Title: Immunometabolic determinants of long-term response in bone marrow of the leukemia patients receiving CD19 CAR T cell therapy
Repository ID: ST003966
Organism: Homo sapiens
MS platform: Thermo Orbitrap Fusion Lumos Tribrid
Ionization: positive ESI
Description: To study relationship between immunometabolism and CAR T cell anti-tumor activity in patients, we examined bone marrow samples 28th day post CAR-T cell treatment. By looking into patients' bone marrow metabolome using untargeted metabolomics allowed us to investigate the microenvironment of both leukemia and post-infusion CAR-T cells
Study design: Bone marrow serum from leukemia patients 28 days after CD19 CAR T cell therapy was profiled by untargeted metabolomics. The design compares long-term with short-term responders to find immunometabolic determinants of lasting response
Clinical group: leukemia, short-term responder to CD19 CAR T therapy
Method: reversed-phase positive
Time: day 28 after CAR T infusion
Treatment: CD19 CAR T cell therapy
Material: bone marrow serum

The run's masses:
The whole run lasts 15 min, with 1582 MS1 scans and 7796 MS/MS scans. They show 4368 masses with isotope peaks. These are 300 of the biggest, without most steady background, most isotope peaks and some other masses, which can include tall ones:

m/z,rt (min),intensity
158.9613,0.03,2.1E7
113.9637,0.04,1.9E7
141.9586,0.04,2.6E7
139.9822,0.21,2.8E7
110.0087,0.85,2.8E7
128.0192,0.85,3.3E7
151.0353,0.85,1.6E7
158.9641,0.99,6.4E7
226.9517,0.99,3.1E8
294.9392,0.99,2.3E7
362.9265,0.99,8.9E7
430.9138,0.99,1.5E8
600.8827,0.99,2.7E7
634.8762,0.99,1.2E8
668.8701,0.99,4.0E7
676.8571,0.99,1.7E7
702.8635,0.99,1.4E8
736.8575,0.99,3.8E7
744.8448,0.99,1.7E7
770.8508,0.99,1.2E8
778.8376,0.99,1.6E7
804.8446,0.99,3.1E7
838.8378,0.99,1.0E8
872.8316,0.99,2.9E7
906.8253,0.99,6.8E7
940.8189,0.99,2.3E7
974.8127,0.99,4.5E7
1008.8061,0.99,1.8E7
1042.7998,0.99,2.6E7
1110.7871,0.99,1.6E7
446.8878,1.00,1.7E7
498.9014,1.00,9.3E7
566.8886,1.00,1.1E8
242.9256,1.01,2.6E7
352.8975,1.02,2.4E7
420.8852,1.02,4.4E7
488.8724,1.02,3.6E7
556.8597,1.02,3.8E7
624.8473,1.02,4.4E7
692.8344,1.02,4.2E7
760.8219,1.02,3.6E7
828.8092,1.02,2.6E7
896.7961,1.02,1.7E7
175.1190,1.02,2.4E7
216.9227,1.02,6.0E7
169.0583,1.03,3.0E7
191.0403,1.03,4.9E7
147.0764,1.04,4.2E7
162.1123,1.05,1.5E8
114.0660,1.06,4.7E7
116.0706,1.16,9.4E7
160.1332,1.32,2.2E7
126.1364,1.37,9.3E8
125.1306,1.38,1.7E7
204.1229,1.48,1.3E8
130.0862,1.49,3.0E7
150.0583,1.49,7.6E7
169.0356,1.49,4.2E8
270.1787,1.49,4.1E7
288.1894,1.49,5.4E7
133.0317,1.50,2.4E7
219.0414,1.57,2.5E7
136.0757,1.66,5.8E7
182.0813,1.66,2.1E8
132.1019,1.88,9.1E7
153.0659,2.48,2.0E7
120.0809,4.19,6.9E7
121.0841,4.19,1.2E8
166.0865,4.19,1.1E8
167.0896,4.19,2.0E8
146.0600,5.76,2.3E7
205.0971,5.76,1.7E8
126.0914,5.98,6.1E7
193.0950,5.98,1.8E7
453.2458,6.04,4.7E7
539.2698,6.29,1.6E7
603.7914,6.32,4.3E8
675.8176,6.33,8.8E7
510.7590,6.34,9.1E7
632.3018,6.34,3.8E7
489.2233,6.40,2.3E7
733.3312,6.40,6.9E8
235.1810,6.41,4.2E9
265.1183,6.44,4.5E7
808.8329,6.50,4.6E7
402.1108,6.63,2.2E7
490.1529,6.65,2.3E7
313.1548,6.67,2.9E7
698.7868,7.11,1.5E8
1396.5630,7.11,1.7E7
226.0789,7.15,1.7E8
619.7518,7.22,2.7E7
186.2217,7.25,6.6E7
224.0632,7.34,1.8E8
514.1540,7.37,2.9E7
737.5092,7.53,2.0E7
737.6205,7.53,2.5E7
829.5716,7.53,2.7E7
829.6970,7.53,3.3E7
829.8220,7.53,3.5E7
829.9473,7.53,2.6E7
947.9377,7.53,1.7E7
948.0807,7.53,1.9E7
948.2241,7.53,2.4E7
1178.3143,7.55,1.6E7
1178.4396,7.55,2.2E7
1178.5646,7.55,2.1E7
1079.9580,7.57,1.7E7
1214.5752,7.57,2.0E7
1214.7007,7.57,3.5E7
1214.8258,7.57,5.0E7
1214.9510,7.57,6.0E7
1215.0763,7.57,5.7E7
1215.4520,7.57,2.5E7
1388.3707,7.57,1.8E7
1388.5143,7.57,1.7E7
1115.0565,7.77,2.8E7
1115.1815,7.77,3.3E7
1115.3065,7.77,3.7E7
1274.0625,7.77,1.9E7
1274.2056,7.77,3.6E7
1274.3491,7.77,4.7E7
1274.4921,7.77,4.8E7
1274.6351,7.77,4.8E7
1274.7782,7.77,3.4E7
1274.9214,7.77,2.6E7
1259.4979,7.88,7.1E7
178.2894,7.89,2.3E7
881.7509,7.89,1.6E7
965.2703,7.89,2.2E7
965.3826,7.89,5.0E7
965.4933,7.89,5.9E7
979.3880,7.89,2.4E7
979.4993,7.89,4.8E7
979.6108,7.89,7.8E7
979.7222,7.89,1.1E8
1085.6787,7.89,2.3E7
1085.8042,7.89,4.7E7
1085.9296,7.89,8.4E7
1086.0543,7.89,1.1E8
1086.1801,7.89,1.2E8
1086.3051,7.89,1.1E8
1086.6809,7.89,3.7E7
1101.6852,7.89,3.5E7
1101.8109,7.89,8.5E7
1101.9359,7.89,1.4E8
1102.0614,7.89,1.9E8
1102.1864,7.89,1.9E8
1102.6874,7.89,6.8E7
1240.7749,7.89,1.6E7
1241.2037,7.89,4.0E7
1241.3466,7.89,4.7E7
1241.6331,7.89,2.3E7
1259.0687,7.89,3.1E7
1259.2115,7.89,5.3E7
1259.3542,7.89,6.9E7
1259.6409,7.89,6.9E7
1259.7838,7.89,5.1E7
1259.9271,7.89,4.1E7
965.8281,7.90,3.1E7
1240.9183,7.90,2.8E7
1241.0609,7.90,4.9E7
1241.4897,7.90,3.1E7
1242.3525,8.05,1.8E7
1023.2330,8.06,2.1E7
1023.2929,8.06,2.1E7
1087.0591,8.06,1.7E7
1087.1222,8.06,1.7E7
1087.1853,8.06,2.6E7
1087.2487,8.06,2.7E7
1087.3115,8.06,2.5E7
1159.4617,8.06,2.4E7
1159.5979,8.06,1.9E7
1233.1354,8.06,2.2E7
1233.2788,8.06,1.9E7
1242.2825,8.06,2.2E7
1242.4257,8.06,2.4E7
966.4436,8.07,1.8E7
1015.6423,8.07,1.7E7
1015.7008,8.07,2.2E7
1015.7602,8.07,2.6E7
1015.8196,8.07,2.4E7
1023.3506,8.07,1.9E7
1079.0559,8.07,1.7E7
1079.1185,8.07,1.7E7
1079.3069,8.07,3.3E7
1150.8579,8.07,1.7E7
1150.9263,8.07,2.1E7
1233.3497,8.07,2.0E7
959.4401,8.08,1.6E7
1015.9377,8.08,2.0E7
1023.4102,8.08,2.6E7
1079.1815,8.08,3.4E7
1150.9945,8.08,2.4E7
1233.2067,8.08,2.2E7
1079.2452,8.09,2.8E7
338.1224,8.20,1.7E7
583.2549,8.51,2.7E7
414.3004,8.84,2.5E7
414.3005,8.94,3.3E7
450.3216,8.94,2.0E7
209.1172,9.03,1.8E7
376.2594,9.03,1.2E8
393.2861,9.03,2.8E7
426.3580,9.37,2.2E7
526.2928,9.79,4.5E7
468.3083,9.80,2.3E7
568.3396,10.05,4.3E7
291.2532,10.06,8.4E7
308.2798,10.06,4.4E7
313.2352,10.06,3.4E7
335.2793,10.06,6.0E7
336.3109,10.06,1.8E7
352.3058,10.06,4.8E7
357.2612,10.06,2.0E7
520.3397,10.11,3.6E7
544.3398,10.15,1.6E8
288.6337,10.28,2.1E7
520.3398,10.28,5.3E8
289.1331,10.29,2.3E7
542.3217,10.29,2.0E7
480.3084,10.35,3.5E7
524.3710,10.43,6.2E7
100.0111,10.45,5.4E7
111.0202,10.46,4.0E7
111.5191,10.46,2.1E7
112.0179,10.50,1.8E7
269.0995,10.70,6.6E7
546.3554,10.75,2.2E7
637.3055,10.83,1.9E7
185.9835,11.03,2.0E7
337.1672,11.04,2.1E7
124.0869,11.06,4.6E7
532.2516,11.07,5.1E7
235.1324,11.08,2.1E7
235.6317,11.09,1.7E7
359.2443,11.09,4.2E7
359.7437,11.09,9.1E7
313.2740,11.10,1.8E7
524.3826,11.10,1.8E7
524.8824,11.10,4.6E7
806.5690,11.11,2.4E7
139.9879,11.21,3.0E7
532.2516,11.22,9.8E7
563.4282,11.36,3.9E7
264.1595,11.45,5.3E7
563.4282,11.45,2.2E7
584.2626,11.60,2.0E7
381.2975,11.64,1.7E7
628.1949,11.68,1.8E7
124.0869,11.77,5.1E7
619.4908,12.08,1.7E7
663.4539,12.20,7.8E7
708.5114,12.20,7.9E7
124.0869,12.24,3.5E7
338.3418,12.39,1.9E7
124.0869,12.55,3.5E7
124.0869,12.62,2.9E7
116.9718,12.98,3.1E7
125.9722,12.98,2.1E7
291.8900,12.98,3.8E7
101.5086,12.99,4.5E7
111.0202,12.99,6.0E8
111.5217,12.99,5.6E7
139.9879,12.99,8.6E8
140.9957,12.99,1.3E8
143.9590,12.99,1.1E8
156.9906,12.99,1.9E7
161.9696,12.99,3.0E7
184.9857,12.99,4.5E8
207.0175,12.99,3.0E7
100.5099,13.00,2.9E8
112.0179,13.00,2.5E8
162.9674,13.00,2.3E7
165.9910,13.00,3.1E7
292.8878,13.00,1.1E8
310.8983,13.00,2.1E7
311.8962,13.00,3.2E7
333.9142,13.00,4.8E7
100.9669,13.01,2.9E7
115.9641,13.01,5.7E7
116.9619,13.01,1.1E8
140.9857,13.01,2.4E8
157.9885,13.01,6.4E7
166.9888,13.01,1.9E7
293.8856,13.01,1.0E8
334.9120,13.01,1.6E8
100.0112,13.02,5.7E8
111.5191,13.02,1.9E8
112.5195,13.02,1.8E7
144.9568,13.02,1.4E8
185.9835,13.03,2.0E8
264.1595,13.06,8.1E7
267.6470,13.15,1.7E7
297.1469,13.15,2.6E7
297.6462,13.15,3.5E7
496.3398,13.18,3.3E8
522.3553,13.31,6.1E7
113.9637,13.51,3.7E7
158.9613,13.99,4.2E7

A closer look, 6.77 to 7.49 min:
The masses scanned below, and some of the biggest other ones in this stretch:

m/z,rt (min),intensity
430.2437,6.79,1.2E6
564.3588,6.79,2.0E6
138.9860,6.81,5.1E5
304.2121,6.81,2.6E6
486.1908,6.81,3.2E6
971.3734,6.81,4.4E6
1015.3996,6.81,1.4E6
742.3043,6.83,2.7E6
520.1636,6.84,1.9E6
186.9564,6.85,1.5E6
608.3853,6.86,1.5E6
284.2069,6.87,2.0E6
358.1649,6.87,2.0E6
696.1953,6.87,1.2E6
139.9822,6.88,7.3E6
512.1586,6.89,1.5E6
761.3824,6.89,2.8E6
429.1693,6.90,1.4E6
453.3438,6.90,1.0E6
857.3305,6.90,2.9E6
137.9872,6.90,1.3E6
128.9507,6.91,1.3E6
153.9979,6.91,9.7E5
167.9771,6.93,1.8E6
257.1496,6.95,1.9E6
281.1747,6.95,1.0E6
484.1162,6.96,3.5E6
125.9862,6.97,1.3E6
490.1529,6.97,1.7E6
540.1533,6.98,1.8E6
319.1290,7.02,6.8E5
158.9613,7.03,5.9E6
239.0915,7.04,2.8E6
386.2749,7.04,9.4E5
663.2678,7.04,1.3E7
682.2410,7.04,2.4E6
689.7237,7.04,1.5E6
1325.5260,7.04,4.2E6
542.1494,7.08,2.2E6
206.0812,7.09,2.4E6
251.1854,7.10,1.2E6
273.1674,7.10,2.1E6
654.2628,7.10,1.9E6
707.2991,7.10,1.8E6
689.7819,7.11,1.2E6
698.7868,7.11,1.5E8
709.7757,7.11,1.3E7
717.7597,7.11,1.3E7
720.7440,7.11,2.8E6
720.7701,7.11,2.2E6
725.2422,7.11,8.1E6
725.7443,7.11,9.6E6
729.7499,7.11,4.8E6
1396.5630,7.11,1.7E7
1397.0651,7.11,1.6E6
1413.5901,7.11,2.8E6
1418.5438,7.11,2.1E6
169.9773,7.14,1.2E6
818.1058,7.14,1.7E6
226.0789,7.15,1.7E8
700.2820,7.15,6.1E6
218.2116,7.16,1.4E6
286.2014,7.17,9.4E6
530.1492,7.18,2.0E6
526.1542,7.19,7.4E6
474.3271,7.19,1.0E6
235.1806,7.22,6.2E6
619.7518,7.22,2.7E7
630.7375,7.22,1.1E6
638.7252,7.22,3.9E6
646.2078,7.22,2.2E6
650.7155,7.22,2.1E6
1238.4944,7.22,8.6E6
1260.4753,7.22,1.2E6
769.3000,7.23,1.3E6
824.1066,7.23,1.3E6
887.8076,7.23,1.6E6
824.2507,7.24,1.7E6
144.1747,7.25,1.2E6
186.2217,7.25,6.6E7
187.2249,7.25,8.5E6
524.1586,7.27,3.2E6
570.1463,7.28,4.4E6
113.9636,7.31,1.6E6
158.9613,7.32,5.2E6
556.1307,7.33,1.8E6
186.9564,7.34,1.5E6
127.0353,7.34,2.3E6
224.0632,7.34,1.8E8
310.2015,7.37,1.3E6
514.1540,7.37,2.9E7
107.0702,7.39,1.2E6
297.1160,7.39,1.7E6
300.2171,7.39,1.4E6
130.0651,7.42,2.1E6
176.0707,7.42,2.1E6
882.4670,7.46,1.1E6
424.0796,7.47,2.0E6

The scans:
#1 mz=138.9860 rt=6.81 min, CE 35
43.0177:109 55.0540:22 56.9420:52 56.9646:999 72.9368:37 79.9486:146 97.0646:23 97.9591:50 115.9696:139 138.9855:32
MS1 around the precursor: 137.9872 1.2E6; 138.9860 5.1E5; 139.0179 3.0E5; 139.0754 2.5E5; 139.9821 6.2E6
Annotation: Reads as inorganic or metal-containing ion. The spectrum may be mixed.

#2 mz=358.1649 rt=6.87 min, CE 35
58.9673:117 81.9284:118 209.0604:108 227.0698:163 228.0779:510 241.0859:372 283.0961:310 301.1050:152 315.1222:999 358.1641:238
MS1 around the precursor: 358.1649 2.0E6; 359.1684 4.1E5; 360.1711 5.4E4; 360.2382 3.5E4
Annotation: Ion formula probably C20H24NO5+.
Peaks:
- m/z 227.0698 C14H11O3+
- m/z 228.0779 C14H12O3+•
- m/z 241.0859 C15H13O3+
- m/z 283.0961 C17H15O4+ (C3H9NO lost)
- m/z 315.1222 C18H19O5+ (C2H5N lost)
- m/z 358.1641 C20H24NO5+ (precursor)

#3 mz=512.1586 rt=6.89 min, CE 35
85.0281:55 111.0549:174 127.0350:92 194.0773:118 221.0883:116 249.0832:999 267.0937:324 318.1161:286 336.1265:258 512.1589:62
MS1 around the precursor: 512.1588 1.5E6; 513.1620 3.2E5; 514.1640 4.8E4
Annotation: Losses from the precursor: C6H8O6 to 336.1265.

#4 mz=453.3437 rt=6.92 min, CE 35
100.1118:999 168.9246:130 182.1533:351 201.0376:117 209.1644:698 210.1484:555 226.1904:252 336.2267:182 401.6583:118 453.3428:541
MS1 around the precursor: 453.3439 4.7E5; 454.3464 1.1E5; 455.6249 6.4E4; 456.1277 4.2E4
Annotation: Ion formula C24H45N4O4+; adduct and structure open. Likely class: Lactams. A better scan would help confirm this.
Peaks:
- m/z 100.1118 C6H14N+
- m/z 182.1533 C11H20NO+
- m/z 209.1644 C12H21N2O+
- m/z 210.1484 C12H20NO2+
- m/z 226.1904 C12H24N3O+
- m/z 336.2267 C18H30N3O3+
- m/z 453.3428 C24H45N4O4+ (precursor)

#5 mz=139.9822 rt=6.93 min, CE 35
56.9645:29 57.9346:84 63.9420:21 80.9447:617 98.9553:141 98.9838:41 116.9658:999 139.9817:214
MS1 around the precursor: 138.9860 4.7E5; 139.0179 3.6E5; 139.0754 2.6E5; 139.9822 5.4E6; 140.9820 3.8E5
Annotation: Reads as inorganic or metal-containing ion.

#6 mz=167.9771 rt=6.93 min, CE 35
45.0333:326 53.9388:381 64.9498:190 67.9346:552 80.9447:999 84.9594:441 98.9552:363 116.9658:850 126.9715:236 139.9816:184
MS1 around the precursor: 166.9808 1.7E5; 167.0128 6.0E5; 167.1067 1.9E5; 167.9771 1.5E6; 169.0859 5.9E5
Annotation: Reads as inorganic or metal-containing ion.

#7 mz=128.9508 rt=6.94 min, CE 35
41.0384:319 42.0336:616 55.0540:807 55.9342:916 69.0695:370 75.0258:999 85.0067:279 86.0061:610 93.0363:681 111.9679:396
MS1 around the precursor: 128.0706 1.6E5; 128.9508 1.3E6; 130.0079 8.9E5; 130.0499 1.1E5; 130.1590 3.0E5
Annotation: No confident match or formula.

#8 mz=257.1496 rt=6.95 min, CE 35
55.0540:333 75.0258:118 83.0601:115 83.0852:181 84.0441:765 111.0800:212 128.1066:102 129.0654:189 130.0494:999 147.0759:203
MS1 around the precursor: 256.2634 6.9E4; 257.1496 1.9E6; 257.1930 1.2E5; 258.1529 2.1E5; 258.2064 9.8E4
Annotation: Ion C12H21N2O4+, likely [M+H]+ of C12H20N2O4; structure open. Likely class: Carboxylic acids and derivatives.
Candidates for C12H20N2O4 [M+H]+, with the chance of each:
- N(2)-[(2E)-3-methylhex-2-enoyl]-glutamine, CCCC(C)=CC(=O)NC(CCC(N)=O)C(=O)O (0.17)
- 5-amino-2-(hept-2-enoylamino)-5-oxopentanoic acid, CCCCC=CC(=O)NC(CCC(N)=O)C(=O)O (in silico) (0.06)
- other (0.77)
Peaks:
- m/z 55.0540 C4H7+
- m/z 83.0601 C4H7N2+
- m/z 83.0852 C6H11+
- m/z 84.0441 C4H6NO+
- m/z 111.0800 C7H11O+
- m/z 128.1066 C7H14NO+
- m/z 129.0654 C5H9N2O2+
- m/z 130.0494 C5H8NO3+
- m/z 147.0759 C5H11N2O3+

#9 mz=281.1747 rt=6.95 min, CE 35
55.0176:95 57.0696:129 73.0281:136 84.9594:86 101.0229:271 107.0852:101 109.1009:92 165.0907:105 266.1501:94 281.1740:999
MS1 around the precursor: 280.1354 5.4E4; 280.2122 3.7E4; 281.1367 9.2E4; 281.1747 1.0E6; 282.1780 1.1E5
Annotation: Ion C16H25O4+, likely [M+H]+ of C16H24O4; structure open.
Peaks:
- m/z 55.0176 C3H3O+
- m/z 57.0696 C4H9+
- m/z 73.0281 C3H5O2+
- m/z 101.0229 C4H5O3+
- m/z 107.0852 C8H11+
- m/z 109.1009 C8H13+
- m/z 165.0907 C10H13O2+
- m/z 266.1501 C15H22O4+•
- m/z 281.1740 C16H25O4+ (precursor)

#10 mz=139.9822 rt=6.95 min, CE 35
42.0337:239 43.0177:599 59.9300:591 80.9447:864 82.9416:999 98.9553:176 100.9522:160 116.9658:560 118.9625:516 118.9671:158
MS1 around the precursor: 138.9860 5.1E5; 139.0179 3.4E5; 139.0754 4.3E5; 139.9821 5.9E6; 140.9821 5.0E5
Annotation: Reads as inorganic or metal-containing ion.

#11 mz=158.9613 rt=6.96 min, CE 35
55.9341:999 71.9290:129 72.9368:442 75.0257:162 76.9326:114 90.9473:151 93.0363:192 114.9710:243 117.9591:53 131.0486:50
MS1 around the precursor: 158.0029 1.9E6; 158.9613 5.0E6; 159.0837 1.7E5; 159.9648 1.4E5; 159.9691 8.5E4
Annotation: Reads as salt cluster ion.

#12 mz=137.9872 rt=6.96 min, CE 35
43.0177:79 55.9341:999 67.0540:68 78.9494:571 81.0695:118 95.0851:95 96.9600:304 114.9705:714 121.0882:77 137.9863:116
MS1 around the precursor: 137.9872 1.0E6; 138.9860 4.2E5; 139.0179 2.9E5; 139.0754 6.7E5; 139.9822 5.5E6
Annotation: No annotation.

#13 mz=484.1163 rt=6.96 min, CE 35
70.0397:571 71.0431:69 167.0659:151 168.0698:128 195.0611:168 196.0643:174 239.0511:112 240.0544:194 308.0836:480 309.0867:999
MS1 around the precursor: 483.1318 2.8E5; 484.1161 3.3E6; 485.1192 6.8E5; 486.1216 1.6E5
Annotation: Losses from the precursor: C6H8O6 to 308.0836.

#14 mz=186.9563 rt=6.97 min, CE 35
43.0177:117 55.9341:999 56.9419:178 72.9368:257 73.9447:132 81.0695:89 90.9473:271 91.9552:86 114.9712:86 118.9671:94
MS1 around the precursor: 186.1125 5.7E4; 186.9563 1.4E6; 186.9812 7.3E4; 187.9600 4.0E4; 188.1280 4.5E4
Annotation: Reads as inorganic or metal-containing ion.

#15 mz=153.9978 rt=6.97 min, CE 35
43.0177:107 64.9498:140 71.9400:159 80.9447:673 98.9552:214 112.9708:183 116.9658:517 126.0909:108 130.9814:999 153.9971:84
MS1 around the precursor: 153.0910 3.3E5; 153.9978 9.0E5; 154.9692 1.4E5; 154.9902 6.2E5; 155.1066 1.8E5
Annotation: Reads as inorganic or metal-containing ion.

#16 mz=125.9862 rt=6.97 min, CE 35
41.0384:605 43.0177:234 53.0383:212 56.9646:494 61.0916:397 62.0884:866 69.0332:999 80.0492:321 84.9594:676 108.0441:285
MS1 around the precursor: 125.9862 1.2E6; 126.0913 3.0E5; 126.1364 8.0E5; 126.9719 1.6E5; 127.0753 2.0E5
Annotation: Not annotated. The spectrum may be mixed.

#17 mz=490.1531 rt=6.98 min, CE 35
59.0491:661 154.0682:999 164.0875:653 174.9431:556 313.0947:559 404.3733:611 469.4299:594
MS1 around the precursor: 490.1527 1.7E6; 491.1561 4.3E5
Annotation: Ion formula probably C24H28NO8S+.

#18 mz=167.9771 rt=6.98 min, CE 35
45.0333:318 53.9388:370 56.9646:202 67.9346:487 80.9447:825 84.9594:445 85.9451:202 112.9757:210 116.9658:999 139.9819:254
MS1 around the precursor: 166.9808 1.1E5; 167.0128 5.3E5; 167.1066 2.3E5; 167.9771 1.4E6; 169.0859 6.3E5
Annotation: Reads as inorganic or metal-containing ion.

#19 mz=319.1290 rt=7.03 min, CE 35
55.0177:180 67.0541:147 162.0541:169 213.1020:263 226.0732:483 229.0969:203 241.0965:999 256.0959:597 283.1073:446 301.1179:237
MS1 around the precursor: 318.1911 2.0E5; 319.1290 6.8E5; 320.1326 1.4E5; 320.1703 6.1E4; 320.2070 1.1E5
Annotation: Ion C16H19N2O5+, likely [M+H]+ of C16H18N2O5; structure open.
Candidates for C16H18N2O5 [M+H]+, with the chance of each:
- C=CC1=C(C)C(=O)NC1(O)C=C1NC(=O)C(CCC(=O)O)=C1C (0.19)
- C=CC1=C(C)C(=O)NC1=CC1(O)NC(=O)C(CCC(=O)O)=C1C (0.08)
- C=CC1=C(C)C(O)(C=C2NC(=O)C(CCC(=O)O)=C2C)NC1=O (0.06)
- other (0.67)
Peaks:
- m/z 55.0177 C3H3O+
- m/z 67.0541 C5H7+
- m/z 162.0541 C9H8NO2+
- m/z 213.1020 C13H13N2O+
- m/z 226.0732 C13H10N2O2+•
- m/z 229.0969 C13H13N2O2+ (C3H6O3 lost)
- m/z 241.0965 C14H13N2O2+ (C2H6O3 lost)
- m/z 256.0959 C15H14NO3+ (CH5NO2 lost)
- m/z 283.1073 C16H15N2O3+ (2 H2O lost)
- m/z 301.1179 C16H17N2O4+ (H2O lost)

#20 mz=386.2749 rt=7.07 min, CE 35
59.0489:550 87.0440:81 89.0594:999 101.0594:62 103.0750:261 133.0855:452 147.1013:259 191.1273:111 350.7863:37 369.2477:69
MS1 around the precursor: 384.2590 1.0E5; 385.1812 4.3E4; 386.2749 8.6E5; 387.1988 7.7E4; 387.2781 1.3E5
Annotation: Ion C17H40NO8+, likely [M+NH4]+ of C17H36O8; structure open. Likely class: Organooxygen compounds.
Peaks:
- m/z 59.0489 C3H7O+
- m/z 87.0440 C4H7O2+
- m/z 89.0594 C4H9O2+
- m/z 101.0594 C5H9O2+
- m/z 103.0750 C5H11O2+
- m/z 133.0855 C6H13O3+
- m/z 147.1013 C7H15O3+
- m/z 191.1273 C9H19O4+
- m/z 369.2477 C17H37O8+ (NH3 lost)

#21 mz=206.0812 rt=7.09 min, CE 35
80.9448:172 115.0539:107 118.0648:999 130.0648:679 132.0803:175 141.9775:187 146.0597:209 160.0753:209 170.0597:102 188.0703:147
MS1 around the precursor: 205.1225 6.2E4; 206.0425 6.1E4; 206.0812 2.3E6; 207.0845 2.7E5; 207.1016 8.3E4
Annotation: [M+H]+ of Indolelactic acid (C11H11NO3); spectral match. O=C(O)C(O)Cc1c[nH]c2ccccc12. Compound class: Organoheterocyclic compounds / Indoles and derivatives.
Peaks:
- m/z 115.0539 C9H7+ (C2H5NO3 lost)
- m/z 118.0648 C8H8N+ from *c1c[nH]c2ccccc12
- m/z 130.0648 C9H8N+ indolylmethyl (quinolinium)
- m/z 132.0803 C9H10N+ from *Cc1c[nH]c2ccccc12
- m/z 146.0597 C9H8NO+ (C2H4O2 lost)
- m/z 160.0753 C10H10NO+ (CH2O2 lost)
- m/z 170.0597 C11H8NO+ (2 H2O lost)
- m/z 188.0703 C11H10NO2+ (H2O lost)

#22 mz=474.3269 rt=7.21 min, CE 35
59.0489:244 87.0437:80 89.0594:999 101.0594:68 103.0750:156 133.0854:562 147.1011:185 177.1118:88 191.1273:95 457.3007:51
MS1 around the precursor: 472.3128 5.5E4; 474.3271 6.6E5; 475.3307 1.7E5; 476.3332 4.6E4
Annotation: Ion C21H48NO10+, likely [M+NH4]+ of C21H44O10; structure open. Likely class: Organooxygen compounds.
Candidates for C21H44O10 [M+NH4]+, with the chance of each:
- CCOCCOCCOCCOCCOCCOCCOCCOCCOCCOC (0.12)
- other (0.88)
Peaks:
- m/z 59.0489 C3H7O+
- m/z 87.0437 C4H7O2+
- m/z 89.0594 C4H9O2+
- m/z 101.0594 C5H9O2+
- m/z 103.0750 C5H11O2+
- m/z 133.0854 C6H13O3+
- m/z 147.1011 C7H15O3+
- m/z 177.1118 C8H17O4+
- m/z 191.1273 C9H19O4+
- m/z 457.3007 C21H45O10+ (NH3 lost)

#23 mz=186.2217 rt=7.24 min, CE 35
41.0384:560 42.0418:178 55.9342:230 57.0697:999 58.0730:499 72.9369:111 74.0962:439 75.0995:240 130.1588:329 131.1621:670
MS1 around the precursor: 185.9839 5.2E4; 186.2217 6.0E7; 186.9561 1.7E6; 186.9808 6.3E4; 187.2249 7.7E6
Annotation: Ion formula C12H28N+; adduct and structure open. Likely class: Organonitrogen compounds.
Peaks:
- m/z 41.0384 C3H5+
- m/z 57.0697 C4H9+
- m/z 74.0962 C4H12N+
- m/z 130.1588 C8H20N+ (C4H8 lost)

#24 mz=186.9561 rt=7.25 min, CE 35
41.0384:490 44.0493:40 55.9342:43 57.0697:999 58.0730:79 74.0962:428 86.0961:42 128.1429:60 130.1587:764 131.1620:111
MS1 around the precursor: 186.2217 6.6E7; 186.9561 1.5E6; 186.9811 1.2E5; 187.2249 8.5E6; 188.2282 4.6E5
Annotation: Likely iron adduct ion: FeC4H5NO4+. A better scan would help confirm this. The spectrum may be mixed.

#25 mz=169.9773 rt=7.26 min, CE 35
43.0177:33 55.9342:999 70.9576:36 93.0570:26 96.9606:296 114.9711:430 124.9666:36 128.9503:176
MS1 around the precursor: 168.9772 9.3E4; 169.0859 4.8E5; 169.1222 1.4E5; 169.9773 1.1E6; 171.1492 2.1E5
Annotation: Reads as inorganic or metal-containing ion.

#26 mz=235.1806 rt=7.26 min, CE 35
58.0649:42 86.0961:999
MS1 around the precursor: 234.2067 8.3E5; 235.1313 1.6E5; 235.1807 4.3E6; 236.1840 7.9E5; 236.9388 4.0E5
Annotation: Ion C14H23N2O+, likely [M+H]+ of C14H22N2O; structure open.
Peaks:
- m/z 58.0649 C3H8N+
- m/z 86.0961 C5H12N+

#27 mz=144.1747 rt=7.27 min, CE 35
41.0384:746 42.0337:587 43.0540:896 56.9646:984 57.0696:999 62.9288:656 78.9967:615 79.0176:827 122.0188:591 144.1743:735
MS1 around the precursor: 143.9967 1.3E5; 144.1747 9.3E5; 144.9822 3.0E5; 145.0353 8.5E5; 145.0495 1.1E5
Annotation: Ion formula probably C9H22N+. Some main peaks are unassigned, so the spectrum may be mixed.

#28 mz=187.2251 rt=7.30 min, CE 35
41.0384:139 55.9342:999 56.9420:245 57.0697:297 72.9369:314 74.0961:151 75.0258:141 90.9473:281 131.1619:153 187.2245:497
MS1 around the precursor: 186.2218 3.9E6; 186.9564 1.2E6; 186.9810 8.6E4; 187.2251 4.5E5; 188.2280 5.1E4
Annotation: Ion formula C12H28N+; adduct and structure open. What was isolated is the M+1 isotope of that ion. The spectrum may be mixed.

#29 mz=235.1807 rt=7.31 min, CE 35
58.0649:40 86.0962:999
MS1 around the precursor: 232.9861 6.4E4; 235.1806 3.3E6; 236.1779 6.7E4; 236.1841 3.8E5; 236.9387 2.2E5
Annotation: Ion C14H23N2O+, likely [M+H]+ of C14H22N2O; structure open.
Peaks:
- m/z 58.0649 C3H8N+
- m/z 86.0962 C5H12N+

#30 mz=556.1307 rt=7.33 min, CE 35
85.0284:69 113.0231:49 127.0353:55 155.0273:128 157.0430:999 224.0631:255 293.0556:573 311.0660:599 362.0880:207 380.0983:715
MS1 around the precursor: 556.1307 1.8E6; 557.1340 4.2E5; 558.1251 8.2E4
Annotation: Losses from the precursor: C6H8O6 to 380.0983.

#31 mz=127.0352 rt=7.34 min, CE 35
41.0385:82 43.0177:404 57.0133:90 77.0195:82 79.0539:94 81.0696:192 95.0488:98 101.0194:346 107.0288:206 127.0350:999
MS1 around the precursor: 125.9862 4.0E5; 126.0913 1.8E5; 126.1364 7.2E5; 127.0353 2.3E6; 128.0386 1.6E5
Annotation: Ion formula C7H5F2+; adduct and structure open. Possibly formed in the source.

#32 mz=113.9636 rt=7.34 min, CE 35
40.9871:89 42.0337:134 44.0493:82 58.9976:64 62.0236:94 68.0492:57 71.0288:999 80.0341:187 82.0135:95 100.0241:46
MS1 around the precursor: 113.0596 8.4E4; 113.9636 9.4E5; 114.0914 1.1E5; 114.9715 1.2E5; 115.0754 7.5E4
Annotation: Unassigned.

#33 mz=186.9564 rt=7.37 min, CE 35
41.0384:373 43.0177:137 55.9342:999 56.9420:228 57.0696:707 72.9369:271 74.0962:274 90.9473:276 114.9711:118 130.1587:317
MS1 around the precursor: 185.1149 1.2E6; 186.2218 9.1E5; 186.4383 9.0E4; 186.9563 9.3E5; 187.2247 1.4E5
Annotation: Likely iron adduct ion: FeC4H5NO4+. The spectrum may be mixed.

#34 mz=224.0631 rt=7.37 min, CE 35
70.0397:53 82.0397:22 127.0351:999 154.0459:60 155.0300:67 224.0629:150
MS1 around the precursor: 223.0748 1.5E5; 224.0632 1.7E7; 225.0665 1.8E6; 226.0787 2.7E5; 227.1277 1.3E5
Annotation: [M+H]+ of C10H7F2N3O; a weak lead is 1-(2,4-difluorophenyl)-2-(1,2,4-triazol-1-yl)ethanone, O=C(Cn1cncn1)c1ccc(F)cc1F or something close to it. Likely class: Organooxygen compounds.
Candidates for C10H7F2N3O [M+H]+, with the chance of each:
- 1-(2,4-difluorophenyl)-2-(1,2,4-triazol-1-yl)ethanone, O=C(Cn1cncn1)c1ccc(F)cc1F (0.28)
- 1-(2,5-difluorophenyl)-2-(1,2,4-triazol-1-yl)ethanone, O=C(Cn1cncn1)c1cc(F)ccc1F (0.10)
- other (0.62)
Peaks:
- m/z 127.0351 C7H5F2+ (C3H3N3O lost)
- m/z 154.0459 C8H6F2N+ (C2H2N2O lost)
- m/z 155.0300 C8H5F2O+ (C2H3N3 lost)
- m/z 224.0629 C10H8F2N3O+ (precursor)

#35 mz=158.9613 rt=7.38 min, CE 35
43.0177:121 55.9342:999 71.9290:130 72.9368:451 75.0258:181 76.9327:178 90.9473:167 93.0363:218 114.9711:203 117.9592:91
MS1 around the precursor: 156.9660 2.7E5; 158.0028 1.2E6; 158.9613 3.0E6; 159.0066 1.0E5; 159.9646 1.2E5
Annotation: Reads as salt cluster ion.

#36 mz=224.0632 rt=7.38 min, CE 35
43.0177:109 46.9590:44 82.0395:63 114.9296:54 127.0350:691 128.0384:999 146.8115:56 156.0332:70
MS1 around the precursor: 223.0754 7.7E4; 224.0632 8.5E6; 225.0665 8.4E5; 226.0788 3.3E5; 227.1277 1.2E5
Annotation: Ion C10H8F2N3O+, likely [M+H]+ of C10H7F2N3O; structure open. Likely class: Organooxygen compounds. A better scan would help confirm this.
Candidates for C10H7F2N3O [M+H]+, with the chance of each:
- 1-(2,4-difluorophenyl)-2-(1,2,4-triazol-1-yl)ethanone, O=C(Cn1cncn1)c1ccc(F)cc1F (0.42)
- 1-(2,5-difluorophenyl)-2-(1,2,4-triazol-1-yl)ethanone, O=C(Cn1cncn1)c1cc(F)ccc1F (0.09)
- other (0.49)
Peaks:
- m/z 43.0177 C2H3O+
- m/z 82.0395 C3H4N3+
- m/z 127.0350 C7H5F2+ (C3H3N3O lost)
- m/z 128.0384 C5H5FN2O+•

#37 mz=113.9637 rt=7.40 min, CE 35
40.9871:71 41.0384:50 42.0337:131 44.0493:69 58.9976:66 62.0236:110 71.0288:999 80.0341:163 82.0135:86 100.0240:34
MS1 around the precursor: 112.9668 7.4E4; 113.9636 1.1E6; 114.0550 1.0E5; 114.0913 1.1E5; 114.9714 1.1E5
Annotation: Unknown.

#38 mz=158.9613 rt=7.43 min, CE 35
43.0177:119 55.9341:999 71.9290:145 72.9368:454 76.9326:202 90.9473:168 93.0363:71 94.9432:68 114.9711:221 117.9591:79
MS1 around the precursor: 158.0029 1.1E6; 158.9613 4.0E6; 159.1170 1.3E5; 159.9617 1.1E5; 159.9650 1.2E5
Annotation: Reads as salt cluster ion.

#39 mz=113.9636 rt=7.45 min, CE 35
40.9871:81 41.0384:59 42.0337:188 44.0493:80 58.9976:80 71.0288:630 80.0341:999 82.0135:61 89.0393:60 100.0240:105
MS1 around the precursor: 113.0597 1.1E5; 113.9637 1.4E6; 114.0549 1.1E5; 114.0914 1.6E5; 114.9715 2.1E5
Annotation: Unknown.

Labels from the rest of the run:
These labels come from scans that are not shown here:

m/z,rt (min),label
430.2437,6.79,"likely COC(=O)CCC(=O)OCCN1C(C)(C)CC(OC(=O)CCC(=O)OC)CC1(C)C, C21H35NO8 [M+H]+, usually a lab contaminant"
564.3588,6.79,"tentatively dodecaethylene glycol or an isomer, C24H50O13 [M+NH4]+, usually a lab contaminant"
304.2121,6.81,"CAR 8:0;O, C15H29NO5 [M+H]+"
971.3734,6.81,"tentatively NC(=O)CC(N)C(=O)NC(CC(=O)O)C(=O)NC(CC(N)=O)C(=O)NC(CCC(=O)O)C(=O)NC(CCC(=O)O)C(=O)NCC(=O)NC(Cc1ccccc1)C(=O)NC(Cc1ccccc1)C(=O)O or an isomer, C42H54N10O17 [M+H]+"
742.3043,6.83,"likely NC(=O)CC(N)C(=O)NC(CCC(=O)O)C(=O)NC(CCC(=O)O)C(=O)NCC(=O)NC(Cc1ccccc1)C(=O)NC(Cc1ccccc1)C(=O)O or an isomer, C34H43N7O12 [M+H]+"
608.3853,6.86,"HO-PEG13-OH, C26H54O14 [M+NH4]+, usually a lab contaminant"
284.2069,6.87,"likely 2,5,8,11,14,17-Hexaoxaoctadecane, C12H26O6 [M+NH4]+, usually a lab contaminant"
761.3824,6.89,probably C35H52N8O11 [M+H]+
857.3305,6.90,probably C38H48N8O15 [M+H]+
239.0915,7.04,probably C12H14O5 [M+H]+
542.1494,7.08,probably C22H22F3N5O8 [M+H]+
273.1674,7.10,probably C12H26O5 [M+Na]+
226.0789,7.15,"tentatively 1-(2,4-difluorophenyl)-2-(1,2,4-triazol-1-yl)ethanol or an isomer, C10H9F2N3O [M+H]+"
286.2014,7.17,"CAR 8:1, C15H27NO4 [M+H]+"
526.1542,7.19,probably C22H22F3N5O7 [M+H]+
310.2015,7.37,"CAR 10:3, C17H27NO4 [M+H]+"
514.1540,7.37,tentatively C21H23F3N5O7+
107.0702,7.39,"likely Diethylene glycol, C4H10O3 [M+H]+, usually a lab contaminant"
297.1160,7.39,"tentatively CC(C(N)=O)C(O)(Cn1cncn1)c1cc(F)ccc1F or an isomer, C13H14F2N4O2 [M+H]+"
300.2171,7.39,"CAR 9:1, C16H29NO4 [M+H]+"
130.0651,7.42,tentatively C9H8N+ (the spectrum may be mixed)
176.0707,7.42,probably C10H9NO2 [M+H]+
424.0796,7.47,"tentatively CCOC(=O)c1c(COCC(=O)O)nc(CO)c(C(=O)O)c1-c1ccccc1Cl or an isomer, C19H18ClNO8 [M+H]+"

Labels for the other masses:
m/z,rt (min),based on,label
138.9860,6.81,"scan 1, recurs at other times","probably an inorganic or metal-containing ion (perhaps background, or a peak's tail)"
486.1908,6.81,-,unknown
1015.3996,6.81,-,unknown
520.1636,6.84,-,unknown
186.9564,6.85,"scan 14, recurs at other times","probably an inorganic or metal-containing ion (perhaps background, or a peak's tail)"
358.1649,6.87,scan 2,tentatively C20H24NO5+
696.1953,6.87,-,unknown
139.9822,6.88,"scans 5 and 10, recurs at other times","probably an inorganic or metal-containing ion (perhaps background, or a peak's tail)"
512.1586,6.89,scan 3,unknown
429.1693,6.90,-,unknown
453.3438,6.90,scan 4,probably C24H45N4O4+
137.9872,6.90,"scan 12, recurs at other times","unknown (perhaps background, or a peak's tail)"
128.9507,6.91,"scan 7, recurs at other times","unknown (perhaps background, or a peak's tail)"
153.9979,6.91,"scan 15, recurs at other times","probably an inorganic or metal-containing ion (perhaps background, or a peak's tail)"
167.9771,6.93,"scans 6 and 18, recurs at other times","probably an inorganic or metal-containing ion (perhaps background, or a peak's tail)"
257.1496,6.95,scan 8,probably C12H20N2O4 [M+H]+
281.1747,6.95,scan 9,probably C16H24O4 [M+H]+
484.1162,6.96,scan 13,unknown
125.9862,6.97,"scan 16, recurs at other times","unknown (perhaps background, or a peak's tail)"
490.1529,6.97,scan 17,tentatively C24H28NO8S+
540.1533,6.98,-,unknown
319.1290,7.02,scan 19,probably C16H18N2O5 [M+H]+
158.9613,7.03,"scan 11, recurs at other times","probably a salt cluster ion (perhaps background, or a peak's tail)"
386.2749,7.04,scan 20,probably C17H36O8 [M+NH4]+
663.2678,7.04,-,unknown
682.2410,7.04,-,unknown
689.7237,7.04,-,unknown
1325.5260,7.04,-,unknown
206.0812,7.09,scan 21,"putatively Indolelactic acid, C11H11NO3 [M+H]+"
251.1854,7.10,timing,probably [M+H]+ of the molecule that gives 273.1674 (C12H26O5)
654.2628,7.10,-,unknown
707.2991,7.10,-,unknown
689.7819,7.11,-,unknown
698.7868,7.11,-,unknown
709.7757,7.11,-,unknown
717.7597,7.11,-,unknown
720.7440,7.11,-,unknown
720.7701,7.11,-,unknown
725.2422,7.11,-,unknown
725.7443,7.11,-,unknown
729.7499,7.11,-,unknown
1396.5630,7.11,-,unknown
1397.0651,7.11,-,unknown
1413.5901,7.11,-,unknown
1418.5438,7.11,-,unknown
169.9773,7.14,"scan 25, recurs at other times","probably an inorganic or metal-containing ion (perhaps background, or a peak's tail)"
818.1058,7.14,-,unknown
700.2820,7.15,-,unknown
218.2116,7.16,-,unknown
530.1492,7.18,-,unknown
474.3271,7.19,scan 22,probably C21H44O10 [M+NH4]+
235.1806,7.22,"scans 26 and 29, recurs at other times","probably C14H22N2O [M+H]+ (perhaps background, or a peak's tail)"
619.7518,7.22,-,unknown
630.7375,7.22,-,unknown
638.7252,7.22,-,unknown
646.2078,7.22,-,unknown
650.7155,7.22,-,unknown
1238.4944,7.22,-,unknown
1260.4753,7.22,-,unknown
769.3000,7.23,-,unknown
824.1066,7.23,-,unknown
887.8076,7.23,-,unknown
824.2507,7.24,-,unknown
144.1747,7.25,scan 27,tentatively C9H22N+ (the spectrum may be mixed)
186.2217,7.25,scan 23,C12H28N+
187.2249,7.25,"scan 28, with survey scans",probably an isotope peak of 186.2217
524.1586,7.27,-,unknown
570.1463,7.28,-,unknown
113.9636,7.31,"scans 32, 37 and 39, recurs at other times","unknown (perhaps background, or a peak's tail)"
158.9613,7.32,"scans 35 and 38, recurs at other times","probably a salt cluster ion (perhaps background, or a peak's tail)"
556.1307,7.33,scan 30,unknown
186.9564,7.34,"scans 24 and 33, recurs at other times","probably an iron adduct ion (perhaps background, or a peak's tail)"
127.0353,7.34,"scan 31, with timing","C7H5F2+, probably an in-source fragment of the molecule that gives 224.0632 (C10H7F2N3O)"
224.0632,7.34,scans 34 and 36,"tentatively 1-(2,4-difluorophenyl)-2-(1,2,4-triazol-1-yl)ethanone or an isomer, C10H7F2N3O [M+H]+"
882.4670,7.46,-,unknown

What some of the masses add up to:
- At 7.10 min, 2 masses probably come from one molecule, C12H26O5: 273.1674 [M+Na]+ and 251.1854 [M+H]+.
- At 7.34 min, 2 masses probably come from one molecule, tentatively 1-(2,4-difluorophenyl)-2-(1,2,4-triazol-1-yl)ethanone or an isomer (C10H7F2N3O): 224.0632 [M+H]+ and 127.0353 fragment.